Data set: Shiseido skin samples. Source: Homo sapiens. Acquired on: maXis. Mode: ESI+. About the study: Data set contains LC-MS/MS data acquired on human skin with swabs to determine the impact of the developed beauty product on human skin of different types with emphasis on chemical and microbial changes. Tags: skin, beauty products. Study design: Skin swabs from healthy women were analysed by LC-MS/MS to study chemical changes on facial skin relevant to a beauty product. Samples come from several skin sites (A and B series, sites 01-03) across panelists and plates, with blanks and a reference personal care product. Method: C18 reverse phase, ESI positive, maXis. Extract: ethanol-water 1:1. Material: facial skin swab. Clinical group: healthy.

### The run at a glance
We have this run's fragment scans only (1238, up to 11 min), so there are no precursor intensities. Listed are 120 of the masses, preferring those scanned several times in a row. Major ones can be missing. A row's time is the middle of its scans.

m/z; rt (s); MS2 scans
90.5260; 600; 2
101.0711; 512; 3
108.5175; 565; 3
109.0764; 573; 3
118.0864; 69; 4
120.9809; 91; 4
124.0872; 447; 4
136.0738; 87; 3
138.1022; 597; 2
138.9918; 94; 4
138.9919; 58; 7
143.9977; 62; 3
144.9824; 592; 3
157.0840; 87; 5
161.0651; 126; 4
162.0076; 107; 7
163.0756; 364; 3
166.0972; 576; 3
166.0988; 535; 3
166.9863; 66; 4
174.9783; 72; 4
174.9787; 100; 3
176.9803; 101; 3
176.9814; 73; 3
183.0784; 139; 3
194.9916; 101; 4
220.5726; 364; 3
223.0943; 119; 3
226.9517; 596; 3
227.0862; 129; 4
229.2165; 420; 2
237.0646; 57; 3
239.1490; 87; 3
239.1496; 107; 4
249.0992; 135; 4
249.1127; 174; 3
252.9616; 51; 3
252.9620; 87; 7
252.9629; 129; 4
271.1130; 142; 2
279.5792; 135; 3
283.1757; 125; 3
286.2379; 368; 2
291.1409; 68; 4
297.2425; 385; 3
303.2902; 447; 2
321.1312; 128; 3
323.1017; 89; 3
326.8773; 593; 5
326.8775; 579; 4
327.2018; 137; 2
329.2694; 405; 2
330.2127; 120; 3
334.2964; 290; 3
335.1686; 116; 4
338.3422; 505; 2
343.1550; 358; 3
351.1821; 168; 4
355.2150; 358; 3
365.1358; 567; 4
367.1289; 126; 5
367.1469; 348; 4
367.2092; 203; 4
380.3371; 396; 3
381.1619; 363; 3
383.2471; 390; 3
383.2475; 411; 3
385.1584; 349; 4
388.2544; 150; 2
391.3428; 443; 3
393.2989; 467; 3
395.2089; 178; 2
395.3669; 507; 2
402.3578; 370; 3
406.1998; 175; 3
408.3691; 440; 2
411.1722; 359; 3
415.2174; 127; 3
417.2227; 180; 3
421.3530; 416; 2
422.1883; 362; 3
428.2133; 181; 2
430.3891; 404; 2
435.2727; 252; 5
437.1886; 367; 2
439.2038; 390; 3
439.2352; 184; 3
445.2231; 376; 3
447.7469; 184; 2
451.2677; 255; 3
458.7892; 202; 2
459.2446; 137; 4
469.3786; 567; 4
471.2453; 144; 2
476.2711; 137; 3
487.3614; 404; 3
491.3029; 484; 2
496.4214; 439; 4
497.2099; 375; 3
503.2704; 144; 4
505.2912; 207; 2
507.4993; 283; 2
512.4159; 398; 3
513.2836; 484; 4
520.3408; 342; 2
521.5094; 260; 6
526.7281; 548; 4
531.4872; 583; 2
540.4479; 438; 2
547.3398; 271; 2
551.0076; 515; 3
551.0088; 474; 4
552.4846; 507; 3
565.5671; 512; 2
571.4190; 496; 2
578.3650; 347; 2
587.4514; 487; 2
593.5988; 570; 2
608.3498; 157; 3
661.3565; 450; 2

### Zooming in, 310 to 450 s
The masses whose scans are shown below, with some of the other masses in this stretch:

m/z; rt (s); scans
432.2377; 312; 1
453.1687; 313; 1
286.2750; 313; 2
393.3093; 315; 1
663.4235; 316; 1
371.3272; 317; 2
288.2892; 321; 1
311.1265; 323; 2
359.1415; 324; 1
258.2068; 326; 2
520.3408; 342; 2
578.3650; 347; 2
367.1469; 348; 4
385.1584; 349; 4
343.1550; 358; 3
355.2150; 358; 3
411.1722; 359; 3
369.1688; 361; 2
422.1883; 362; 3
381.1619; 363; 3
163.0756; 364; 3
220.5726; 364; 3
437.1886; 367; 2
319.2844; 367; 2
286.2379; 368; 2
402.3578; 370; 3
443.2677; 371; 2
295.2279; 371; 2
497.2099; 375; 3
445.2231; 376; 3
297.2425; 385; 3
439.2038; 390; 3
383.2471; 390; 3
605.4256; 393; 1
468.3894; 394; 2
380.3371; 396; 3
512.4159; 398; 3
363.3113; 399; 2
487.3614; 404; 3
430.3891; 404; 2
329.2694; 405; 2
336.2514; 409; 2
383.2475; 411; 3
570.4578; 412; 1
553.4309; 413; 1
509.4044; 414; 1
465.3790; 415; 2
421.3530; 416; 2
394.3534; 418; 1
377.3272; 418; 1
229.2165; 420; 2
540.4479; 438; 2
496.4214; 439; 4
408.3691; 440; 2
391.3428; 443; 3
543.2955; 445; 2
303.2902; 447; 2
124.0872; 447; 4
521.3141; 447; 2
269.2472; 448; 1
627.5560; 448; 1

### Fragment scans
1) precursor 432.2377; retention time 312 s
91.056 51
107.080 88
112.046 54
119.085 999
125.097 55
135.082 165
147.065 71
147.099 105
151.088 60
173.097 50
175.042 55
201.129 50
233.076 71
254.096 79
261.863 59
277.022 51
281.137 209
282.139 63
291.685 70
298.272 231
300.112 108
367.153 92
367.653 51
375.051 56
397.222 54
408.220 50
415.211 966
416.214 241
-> Best ion formula, uncertain: C24H34NO6+.
Peaks: 415.211: C24H31O6+ (loss of NH3) | 281.137: C15H21O5+ | 201.129: C14H17O+ | 173.097: C12H13O+ | 147.065: C6H11O4+ | 135.082: C9H11O+ | 125.097: C8H13O+ | 119.085: C9H11+ | 91.056: C7H7+

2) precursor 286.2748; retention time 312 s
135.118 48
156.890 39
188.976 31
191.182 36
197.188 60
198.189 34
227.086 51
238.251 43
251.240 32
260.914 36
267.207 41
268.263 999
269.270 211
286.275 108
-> Likely formula C17H35NO2 ([M+H]+, ion C17H36NO2+). This scan alone may not settle the call.
Peaks: 286.275: C17H36NO2+ precursor | 268.263: C17H34NO+ (loss of H2O) | 238.251: C16H32N+ (loss of CH4O2) | 135.118: C10H15+

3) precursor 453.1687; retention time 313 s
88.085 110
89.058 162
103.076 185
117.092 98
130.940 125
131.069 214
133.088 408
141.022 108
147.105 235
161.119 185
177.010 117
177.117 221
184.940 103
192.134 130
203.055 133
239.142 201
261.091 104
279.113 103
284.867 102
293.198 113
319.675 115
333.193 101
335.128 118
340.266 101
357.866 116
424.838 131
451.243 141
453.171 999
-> Best ion formula, uncertain: C24H30KO6+. Another ion of the same compound would help confirm this.

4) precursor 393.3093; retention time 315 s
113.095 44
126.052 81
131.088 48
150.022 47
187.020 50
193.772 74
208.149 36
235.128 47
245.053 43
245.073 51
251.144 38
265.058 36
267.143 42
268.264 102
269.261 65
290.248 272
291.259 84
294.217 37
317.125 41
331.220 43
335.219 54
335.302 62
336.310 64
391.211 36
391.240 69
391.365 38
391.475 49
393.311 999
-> Tentatively Myristamidopropyl betaine, CCCCCCCCCCCCCC(=O)NCCC[N+](C)(C)CC(=O)[O-] or a related isomer (C21H42N2O3, [M+Na]+). This scan alone may not settle the call.
Peaks: 393.311: C21H42N2NaO3+ precursor | 335.302: C19H40N2NaO+ (loss of C2H2O2) | 269.261: C16H33N2O+ | 268.264: C17H34NO+ | 126.052: C4H9NNaO2+ | 113.095: C7H13O+

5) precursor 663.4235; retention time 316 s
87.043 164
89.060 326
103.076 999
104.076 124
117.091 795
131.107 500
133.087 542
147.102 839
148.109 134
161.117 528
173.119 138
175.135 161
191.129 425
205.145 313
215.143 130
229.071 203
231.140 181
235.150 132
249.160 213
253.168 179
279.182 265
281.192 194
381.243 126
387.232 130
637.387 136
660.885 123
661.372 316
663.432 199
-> By mass alone: 89.060 C4H9O2+, 87.043 C4H7O2+. Commonly read as 89.060 (polyethylene glycol unit), though other structures fit.

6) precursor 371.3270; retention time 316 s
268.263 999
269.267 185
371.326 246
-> Appears at about the same time as scan 4, and together they fit one molecule, C21H42N2O3, as [M+Na]+ there and [M+H]+ here. So this ion is probably C21H43N2O3+.
Peaks: 371.326: C21H43N2O3+ precursor | 268.263: C17H34NO+

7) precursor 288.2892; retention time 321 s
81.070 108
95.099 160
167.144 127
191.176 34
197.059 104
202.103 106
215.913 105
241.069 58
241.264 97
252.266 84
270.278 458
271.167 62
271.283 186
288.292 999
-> Likely formula C17H37NO2 ([M+H]+, ion C17H38NO2+).

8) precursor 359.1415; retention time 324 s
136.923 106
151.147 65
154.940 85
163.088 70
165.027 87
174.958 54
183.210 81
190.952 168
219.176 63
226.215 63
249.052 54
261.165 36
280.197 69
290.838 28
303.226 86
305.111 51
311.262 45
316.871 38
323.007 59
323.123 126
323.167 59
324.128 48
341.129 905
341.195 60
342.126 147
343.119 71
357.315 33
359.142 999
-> Precursor loses H2O to 341.129, 2 H2O to 323.123.

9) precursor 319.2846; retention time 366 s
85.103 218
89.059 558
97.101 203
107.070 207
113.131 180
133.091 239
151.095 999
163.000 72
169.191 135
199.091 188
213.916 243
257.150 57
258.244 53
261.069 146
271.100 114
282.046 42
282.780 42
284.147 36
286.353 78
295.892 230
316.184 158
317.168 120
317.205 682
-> Likely formula C18H38O4 ([M+H]+, ion C18H39O4+).
Peaks: 151.095: C6H15O4+ | 113.131: C8H17+ | 107.070: C4H11O3+ | 97.101: C7H13+ | 85.103: C6H13+
Possible structures for C18H38O4 [M+H]+ (probability): Triethylene Glycol Monododecyl Ether, CCCCCCCCCCCCOCCOCCOCCO 18% | not listed 82%

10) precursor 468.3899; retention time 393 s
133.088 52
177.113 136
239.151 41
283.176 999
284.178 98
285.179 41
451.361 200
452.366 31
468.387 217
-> Likely formula C24H50O7 ([M+NH4]+, ion C24H54NO7+). Class: Organooxygen compounds.
Peaks: 468.387: C24H54NO7+ precursor | 451.361: C24H51O7+ (loss of NH3) | 283.176: C12H27O7+ | 239.151: C10H23O6+
Possible structures for C24H50O7 [M+NH4]+ (probability): Hexaethylene glycol monododecyl ether, CCCCCCCCCCCCOCCOCCOCCOCCOCCOCCO 45% | CCCCCCCCCCC(C)OCCOCCOCCOCCOCCOCCO (in silico) 4% | CCCCCCCC(CCCC)OCCOCCOCCOCCOCCOCCO 3% | not listed 48%

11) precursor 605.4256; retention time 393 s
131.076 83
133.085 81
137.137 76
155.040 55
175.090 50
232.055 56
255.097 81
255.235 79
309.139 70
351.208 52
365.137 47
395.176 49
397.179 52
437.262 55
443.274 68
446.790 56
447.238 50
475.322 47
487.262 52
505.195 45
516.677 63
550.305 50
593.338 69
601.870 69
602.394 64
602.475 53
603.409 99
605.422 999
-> Best ion formula, uncertain: C30H62NaO10+. Another ion of the same compound would help confirm this.

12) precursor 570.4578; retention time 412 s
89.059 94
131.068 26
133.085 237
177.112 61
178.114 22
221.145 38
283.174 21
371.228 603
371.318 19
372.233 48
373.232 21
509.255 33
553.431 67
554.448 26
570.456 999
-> Likely formula C29H60O9 ([M+NH4]+, ion C29H64NO9+).
Peaks: 570.456: C29H64NO9+ precursor | 553.431: C29H61O9+ (loss of NH3) | 371.228: C16H35O9+ | 177.112: C8H17O4+ | 133.085: C6H13O3+ | 89.059: C4H9O2+
Possible structures for C29H60O9 [M+NH4]+ (probability): CCCCCCCCCCCC(C)OCCOCCOCCOCCOCCOCCOCCOCCO 23% | CCCCCCCCCCCCCOCCOCCOCCOCCOCCOCCOCCOCCO 6% | CCCCCCC(CCCCCC)OCCOCCOCCOCCOCCOCCOCCOCCO (in silico) 3% | not listed 68%

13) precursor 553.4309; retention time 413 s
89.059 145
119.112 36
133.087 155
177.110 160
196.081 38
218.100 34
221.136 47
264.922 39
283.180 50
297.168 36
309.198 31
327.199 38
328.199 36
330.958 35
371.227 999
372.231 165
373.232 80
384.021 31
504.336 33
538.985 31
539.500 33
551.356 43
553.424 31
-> Elutes with scan 12, and together they fit one molecule, C29H60O9, as [M+NH4]+ there and [M+H]+ here. That would make the ion C29H61O9+.
Peaks: 371.227: C16H35O9+ | 221.136: C10H21O5+ | 133.087: C6H13O3+ | 89.059: C4H9O2+

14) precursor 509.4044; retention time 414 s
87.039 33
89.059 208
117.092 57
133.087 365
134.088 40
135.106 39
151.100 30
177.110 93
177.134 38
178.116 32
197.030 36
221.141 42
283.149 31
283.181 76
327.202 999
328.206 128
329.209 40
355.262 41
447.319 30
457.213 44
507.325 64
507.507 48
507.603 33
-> Ion formula C27H57O8+; adduct and structure open. Another ion of the same compound would help confirm this.
Peaks: 327.202: C14H31O8+ | 117.092: C6H13O2+

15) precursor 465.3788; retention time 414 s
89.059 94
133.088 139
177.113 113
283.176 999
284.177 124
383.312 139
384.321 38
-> Likely formula C25H52O7 ([M+H]+, ion C25H53O7+).
Peaks: 383.312: C23H43O4+ | 283.176: C12H27O7+
Possible structures for C25H52O7 [M+H]+ (probability): CCCCCCCCCCCCCOCCOCCOCCOCCOCCOCCO 8% | CCCCCCCCC(CCCC)OCCOCCOCCOCCOCCOCCO 4% | CCCCCCCC(CCCCC)OCCOCCOCCOCCOCCOCCO 4% | CCCCCCCCCCCC(C)OCCOCCOCCOCCOCCOCCO (in silico) 3% | not listed 81%

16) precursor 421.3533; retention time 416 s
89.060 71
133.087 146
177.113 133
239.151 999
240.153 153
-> Likely formula C23H48O6 ([M+H]+, ion C23H49O6+).
Peaks: 239.151: C10H23O6+
Possible structures for C23H48O6 [M+H]+ (probability): 2-[2-[2-[2-(2-tridecoxyethoxy)ethoxy]ethoxy]ethoxy]ethanol, CCCCCCCCCCCCCOCCOCCOCCOCCOCCO 46% | CC(C)CC(C)CC(C)CC(C)COCCOCCOCCOCCOCCO 4% | CC(C)CC(C)CCCC(C)CCOCCOCCOCCOCCOCCO 3% | not listed 47%

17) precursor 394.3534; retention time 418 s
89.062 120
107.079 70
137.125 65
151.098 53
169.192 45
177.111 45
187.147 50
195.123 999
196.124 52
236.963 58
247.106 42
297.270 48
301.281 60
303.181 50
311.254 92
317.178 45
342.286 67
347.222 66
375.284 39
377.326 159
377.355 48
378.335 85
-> Tentatively 2-[2-[2-(2-tridecan-7-yloxyethoxy)ethoxy]ethoxy]ethanol, CCCCCCC(CCCCCC)OCCOCCOCCOCCO or a related isomer (C21H44O5, [M+NH4]+). This scan alone may not settle the call.
Peaks: 377.326: C21H45O5+ (loss of NH3) | 195.123: C8H19O5+ | 187.147: C14H19+ | 151.098: C6H15O4+

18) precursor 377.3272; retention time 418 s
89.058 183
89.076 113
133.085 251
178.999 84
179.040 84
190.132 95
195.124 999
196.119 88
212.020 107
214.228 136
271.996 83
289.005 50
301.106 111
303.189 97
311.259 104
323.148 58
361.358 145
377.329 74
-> Appears at about the same time as scan 17, and the two masses fit one molecule, C21H44O5, as [M+NH4]+ there and [M+H]+ here. That would make the ion C21H45O5+.
Peaks: 377.329: C21H45O5+ precursor | 311.259: C19H35O3+ | 195.124: C8H19O5+

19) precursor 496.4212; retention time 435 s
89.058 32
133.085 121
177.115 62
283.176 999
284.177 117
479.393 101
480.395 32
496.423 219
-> Likely formula C26H54O7 ([M+NH4]+, ion C26H58NO7+).
Peaks: 496.423: C26H58NO7+ precursor | 479.393: C26H55O7+ (loss of NH3) | 283.176: C12H27O7+
Possible structures for C26H54O7 [M+NH4]+ (probability): 3,6,9,12,15,18-Hexaoxadotriacontan-1-ol, CCCCCCCCCCCCCCOCCOCCOCCOCCOCCOCCO 28% | CCCCCCCCCCCCC(C)OCCOCCOCCOCCOCCOCCO (in silico) 5% | not listed 67%

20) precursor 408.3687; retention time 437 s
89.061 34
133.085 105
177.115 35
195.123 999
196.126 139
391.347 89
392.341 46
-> Likely formula C22H46O5 ([M+NH4]+, ion C22H50NO5+). Class: Organooxygen compounds.
Peaks: 392.341: C21H46NO5+ (loss of CH4) | 391.347: C22H47O5+ (loss of NH3) | 195.123: C8H19O5+
Possible structures for C22H46O5 [M+NH4]+ (probability): 2-[2-[2-(2-tetradecoxyethoxy)ethoxy]ethoxy]ethanol, CCCCCCCCCCCCCCOCCOCCOCCOCCO 50% | not listed 50%

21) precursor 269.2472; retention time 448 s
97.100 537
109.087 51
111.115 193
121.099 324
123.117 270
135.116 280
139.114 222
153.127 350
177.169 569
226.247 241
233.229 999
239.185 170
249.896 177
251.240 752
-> Likely formula C17H32O2 ([M+H]+, ion C17H33O2+).
Peaks: 251.240: C17H31O+ (loss of H2O) | 233.229: C17H29+ (loss of 2 H2O) | 153.127: C10H17O+ | 135.116: C10H15+ | 123.117: C9H15+ | 111.115: C8H15+ | 97.100: C7H13+
Possible structures for C17H32O2 [M+H]+ (probability): 12-hexyl-oxacyclododecan-2-one, CCCCCCC1CCCCCCCCCC(=O)O1 4% | 8-decyloxocan-2-one, CCCCCCCCCCC1CCCCCC(=O)O1 3% | not listed 93%

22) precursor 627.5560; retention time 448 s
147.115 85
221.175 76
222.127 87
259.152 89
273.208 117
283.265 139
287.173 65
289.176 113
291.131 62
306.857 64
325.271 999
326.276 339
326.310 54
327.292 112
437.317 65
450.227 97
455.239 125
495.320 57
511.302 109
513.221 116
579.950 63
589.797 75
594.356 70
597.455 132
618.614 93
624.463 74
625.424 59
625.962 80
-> Best ion formula, uncertain: C38H75O6+.
Peaks: 327.292: C20H39O3+ | 325.271: C20H37O3+ | 283.265: C18H35O2+ | 273.208: C15H29O4+ | 259.152: C13H23O5+ | 221.175: C11H25O4+

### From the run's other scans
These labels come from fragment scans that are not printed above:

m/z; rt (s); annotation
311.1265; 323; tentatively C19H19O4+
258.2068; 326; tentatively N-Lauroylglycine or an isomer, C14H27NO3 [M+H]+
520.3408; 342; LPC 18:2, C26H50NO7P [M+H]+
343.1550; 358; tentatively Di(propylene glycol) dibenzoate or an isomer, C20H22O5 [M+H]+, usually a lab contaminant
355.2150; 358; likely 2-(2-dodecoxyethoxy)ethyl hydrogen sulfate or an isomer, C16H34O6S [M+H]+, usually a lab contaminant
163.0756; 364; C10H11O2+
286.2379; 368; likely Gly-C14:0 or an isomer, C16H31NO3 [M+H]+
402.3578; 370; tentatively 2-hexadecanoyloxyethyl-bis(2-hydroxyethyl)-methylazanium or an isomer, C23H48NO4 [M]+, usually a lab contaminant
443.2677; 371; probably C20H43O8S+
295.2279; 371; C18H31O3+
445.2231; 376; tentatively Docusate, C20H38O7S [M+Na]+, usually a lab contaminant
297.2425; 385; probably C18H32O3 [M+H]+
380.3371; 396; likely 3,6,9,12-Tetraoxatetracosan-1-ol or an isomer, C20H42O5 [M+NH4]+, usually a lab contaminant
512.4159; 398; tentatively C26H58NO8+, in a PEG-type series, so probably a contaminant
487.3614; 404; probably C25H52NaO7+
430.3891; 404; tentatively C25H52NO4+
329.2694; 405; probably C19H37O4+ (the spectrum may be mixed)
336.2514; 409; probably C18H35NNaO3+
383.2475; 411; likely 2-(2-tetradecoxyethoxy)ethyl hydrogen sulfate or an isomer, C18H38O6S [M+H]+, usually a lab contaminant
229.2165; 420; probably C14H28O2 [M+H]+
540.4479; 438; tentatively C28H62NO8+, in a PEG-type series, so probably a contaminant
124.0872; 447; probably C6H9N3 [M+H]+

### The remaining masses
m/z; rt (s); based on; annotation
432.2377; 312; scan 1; tentatively C24H34NO6+
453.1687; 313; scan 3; tentatively C24H30KO6+
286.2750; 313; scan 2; probably C17H35NO2 [M+H]+
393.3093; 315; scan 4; tentatively Myristamidopropyl betaine or an isomer, C21H42N2O3 [M+Na]+, usually a lab contaminant
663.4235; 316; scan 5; unassigned
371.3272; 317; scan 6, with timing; probably [M+H]+ of the molecule that gives 393.3093 (tentatively Myristamidopropyl betaine or an isomer), usually a lab contaminant
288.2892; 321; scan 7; probably C17H37NO2 [M+H]+
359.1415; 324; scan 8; unassigned
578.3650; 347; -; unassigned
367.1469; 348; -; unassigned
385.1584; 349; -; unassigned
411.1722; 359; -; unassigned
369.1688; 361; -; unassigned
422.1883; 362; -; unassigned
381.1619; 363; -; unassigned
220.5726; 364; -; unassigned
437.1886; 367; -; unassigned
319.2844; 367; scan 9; probably C18H38O4 [M+H]+
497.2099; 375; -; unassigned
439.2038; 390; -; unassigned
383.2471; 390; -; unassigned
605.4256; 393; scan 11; tentatively C30H62NaO10+
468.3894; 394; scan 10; probably C24H50O7 [M+NH4]+, in a PEG-type series, so probably a contaminant
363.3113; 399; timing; probably [M+H]+ of the molecule that gives 380.3371 (likely 3,6,9,12-Tetraoxatetracosan-1-ol or an isomer), usually a lab contaminant
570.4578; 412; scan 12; probably C29H60O9 [M+NH4]+, in a PEG-type series, so probably a contaminant
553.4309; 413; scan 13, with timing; probably [M+H]+ of the molecule that gives 570.4578 (C29H60O9), in a PEG-type series, so probably a contaminant
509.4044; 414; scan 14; probably C27H57O8+, in a PEG-type series, so probably a contaminant
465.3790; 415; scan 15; probably C25H52O7 [M+H]+, in a PEG-type series, so probably a contaminant
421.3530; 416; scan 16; probably C23H48O6 [M+H]+, in a PEG-type series, so probably a contaminant
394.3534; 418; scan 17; tentatively 2-[2-[2-(2-tridecan-7-yloxyethoxy)ethoxy]ethoxy]ethanol or an isomer, C21H44O5 [M+NH4]+, usually a lab contaminant
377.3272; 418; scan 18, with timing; probably [M+H]+ of the molecule that gives 394.3534 (C21H44O5), usually a lab contaminant
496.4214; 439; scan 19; probably C26H54O7 [M+NH4]+, in a PEG-type series, so probably a contaminant
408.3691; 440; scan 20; probably C22H46O5 [M+NH4]+, in a PEG-type series, so probably a contaminant
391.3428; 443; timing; probably [M+H]+ of the molecule that gives 408.3691 (C22H46O5), in a PEG-type series, so probably a contaminant
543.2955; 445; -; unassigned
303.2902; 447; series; probably an ethoxylated polymer, one of a series 44.026 Da apart in neutral mass
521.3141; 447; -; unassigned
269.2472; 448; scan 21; probably C17H32O2 [M+H]+
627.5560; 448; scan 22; tentatively C38H75O6+

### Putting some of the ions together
- At 315 s, 2 masses probably come from one molecule, tentatively Myristamidopropyl betaine or an isomer (C21H42N2O3), usually a lab contaminant: 393.3093 [M+Na]+ and 371.3272 [M+H]+.
- At 396 s, 2 masses probably come from one molecule, likely 3,6,9,12-Tetraoxatetracosan-1-ol or an isomer (C20H42O5), usually a lab contaminant: 380.3371 [M+NH4]+ and 363.3113 [M+H]+.
- At 412 s, 2 masses probably come from one molecule, C29H60O9, in a PEG-type series, so probably a contaminant: 570.4578 [M+NH4]+ and 553.4309 [M+H]+.
- At 418 s, 2 masses probably come from one molecule, tentatively 2-[2-[2-(2-tridecan-7-yloxyethoxy)ethoxy]ethoxy]ethanol or an isomer (C21H44O5), usually a lab contaminant: 394.3534 [M+NH4]+ and 377.3272 [M+H]+.
- At 440 s, 2 masses probably come from one molecule, C22H46O5, in a PEG-type series, so probably a contaminant: 408.3691 [M+NH4]+ and 391.3428 [M+H]+.